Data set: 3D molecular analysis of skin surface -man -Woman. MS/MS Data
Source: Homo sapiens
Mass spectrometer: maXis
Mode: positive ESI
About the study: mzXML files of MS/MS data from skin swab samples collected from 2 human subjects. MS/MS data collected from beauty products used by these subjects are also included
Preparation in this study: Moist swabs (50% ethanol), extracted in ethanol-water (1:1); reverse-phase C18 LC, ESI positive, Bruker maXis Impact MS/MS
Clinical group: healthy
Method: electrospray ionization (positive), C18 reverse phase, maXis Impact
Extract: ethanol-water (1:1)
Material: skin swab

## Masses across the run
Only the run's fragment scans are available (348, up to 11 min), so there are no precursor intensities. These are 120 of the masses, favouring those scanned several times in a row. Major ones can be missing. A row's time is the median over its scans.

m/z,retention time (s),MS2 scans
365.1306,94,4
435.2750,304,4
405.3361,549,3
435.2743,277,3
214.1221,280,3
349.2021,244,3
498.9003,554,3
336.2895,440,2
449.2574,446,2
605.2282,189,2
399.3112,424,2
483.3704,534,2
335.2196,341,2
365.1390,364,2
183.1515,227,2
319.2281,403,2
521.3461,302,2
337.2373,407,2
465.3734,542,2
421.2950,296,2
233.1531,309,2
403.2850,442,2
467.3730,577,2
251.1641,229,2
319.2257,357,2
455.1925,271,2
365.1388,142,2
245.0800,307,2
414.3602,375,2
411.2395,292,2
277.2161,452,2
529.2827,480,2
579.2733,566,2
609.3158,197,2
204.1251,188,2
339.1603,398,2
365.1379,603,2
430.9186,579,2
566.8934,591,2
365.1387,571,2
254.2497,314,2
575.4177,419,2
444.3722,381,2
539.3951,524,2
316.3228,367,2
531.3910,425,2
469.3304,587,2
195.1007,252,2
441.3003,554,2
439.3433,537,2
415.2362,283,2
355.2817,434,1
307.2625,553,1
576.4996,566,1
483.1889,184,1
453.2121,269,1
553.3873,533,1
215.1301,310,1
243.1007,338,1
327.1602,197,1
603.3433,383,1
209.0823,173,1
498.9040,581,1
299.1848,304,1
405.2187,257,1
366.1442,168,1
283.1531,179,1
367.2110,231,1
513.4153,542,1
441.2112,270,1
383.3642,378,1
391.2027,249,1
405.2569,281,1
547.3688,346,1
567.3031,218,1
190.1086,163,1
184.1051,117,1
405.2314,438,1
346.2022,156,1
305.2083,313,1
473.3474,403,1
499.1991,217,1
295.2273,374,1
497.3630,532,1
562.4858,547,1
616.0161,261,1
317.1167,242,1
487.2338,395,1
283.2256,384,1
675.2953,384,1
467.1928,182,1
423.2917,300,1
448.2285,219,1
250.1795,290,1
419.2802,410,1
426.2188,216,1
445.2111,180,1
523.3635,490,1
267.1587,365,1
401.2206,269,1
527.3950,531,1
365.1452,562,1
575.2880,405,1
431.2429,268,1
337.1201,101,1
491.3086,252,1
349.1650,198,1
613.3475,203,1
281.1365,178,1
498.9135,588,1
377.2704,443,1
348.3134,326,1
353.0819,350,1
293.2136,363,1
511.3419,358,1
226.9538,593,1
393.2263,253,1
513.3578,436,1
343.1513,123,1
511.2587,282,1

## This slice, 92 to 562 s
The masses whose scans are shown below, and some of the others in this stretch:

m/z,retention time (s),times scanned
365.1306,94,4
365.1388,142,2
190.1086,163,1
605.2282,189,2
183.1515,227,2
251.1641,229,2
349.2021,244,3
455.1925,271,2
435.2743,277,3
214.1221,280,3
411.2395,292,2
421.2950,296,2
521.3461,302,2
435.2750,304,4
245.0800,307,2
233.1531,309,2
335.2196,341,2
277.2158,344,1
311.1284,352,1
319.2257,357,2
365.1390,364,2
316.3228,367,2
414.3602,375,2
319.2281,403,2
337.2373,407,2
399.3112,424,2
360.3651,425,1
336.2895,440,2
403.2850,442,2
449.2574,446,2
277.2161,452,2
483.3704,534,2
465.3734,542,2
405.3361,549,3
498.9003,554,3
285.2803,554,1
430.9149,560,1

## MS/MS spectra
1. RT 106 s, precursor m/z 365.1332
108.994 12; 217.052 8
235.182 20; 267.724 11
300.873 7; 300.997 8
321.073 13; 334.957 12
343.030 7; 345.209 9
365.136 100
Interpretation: Tentative composition C20H22NaO5+. Another ion of the same compound would help confirm this.

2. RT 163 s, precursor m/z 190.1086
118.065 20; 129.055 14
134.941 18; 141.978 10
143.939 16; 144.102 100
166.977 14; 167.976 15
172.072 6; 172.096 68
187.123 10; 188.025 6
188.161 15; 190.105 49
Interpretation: Tentative composition C8H16NO4+.
Peaks:
172.096: C8H14NO3+ loss of H2O
144.102: C7H14NO2+ loss of CH2O2
129.055: C6H9O3+ loss of C2H7NO
118.065: C8H8N+

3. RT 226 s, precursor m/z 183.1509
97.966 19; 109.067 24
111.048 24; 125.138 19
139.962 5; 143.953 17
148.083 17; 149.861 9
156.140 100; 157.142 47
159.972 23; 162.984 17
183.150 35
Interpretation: Ion formula C10H19N2O+; adduct and structure open. This scan alone may not settle the call. Much of the strong signal is not assigned to this ion.

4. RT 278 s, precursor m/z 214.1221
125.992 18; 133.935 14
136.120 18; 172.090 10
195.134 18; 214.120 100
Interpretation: Tentative composition C12H17NNaO+. Another ion of the same compound would help confirm this.

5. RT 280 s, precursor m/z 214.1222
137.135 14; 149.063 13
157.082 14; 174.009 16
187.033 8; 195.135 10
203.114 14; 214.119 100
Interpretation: Tentative composition C12H17NNaO+. Another ion of the same compound would help confirm this.

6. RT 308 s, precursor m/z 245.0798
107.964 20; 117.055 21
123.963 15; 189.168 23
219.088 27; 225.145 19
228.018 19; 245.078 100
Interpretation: Tentative composition C12H14NaO4+. Another ion of the same compound would help confirm this.

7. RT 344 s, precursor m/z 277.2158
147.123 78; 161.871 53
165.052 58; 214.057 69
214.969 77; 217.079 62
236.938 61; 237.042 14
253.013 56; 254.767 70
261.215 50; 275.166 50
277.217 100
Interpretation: Tentative composition C16H30NaO2+. Another ion of the same compound would help confirm this. Much of the strong signal is not assigned to this ion.

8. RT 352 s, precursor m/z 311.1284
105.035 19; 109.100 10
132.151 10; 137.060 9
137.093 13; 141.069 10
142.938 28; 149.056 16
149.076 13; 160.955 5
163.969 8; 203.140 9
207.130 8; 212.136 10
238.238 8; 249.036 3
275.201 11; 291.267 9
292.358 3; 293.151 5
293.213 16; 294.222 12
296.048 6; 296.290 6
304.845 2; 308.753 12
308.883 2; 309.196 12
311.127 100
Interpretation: Tentative composition C19H19O4+. This spectrum alone may not be enough to confirm it. Much of the strong signal is not assigned to this ion.

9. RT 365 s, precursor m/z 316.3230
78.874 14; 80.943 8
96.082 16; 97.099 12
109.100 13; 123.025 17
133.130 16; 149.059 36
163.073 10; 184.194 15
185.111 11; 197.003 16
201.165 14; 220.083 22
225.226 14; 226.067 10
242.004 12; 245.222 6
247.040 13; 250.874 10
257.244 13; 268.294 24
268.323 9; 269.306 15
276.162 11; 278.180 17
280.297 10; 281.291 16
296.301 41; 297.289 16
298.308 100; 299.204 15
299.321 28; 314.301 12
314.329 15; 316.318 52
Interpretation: Tentative composition C19H42NO2+. This scan alone may not settle the call. Much of the strong signal is not assigned to this ion.

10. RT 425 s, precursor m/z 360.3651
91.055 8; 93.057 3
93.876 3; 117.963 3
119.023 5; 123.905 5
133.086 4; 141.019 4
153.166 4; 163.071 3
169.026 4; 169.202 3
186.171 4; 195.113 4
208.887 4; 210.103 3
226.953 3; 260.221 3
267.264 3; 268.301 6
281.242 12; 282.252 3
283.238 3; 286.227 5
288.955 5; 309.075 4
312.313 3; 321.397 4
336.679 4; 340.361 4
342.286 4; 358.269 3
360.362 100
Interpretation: Tentative composition C25H46N+. This spectrum alone may not be enough to confirm it.

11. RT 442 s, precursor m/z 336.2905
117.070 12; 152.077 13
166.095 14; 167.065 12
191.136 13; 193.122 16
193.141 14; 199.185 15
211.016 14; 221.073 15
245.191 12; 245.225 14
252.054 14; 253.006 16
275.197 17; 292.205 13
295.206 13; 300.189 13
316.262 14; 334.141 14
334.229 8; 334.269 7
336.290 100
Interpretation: Tentative composition C19H39NNaO2+. Another ion of the same compound would help confirm this. Much of the strong signal is not assigned to this ion.

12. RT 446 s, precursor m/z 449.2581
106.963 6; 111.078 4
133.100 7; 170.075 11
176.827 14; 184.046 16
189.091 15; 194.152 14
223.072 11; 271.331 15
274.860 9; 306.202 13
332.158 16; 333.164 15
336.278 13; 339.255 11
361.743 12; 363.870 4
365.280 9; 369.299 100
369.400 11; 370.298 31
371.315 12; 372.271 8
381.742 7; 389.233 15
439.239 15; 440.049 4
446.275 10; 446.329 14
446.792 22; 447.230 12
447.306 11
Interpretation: Tentative composition C20H42NaO7S+. This spectrum alone may not be enough to confirm it. Much of the strong signal is not assigned to this ion.

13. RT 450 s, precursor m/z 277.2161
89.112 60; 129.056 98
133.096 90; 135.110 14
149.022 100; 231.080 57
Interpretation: Tentative composition C16H30NaO2+. Another ion of the same compound would help confirm this.

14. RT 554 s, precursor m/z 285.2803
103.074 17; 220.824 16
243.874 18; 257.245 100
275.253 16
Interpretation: Tentative composition C18H37O2+. Much of the strong signal is not assigned to this ion.

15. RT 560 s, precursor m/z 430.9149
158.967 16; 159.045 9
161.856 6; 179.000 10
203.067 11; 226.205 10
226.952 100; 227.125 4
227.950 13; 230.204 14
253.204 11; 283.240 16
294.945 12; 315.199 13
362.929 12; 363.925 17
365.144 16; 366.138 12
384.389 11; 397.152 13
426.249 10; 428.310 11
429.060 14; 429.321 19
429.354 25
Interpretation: Likely salt cluster ion. This scan alone may not settle the call.

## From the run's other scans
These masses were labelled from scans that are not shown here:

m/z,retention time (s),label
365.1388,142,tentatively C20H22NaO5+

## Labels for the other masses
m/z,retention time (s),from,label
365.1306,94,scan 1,tentatively C20H22NaO5+
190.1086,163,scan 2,tentatively C8H16NO4+
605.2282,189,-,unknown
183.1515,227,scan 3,probably C10H19N2O+ (the spectrum may be mixed)
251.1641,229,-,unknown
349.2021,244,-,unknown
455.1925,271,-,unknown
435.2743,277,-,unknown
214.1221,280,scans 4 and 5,tentatively C12H17NNaO+
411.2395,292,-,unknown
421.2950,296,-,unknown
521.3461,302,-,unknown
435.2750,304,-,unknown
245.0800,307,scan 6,tentatively C12H14NaO4+
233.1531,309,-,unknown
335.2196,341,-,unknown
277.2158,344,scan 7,tentatively C16H30NaO2+ (the spectrum may be mixed)
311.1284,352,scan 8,tentatively C19H19O4+ (the spectrum may be mixed)
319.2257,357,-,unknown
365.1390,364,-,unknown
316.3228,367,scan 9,tentatively C19H42NO2+ (the spectrum may be mixed)
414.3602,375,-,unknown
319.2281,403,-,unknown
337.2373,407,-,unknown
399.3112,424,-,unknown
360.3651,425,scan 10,tentatively C25H46N+
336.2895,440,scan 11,tentatively C19H39NNaO2+ (the spectrum may be mixed)
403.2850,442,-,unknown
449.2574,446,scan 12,tentatively C20H42NaO7S+ (the spectrum may be mixed)
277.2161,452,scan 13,tentatively C16H30NaO2+
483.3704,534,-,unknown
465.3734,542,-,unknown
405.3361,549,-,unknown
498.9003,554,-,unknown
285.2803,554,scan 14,tentatively C18H37O2+ (the spectrum may be mixed)
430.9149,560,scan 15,probably a salt cluster ion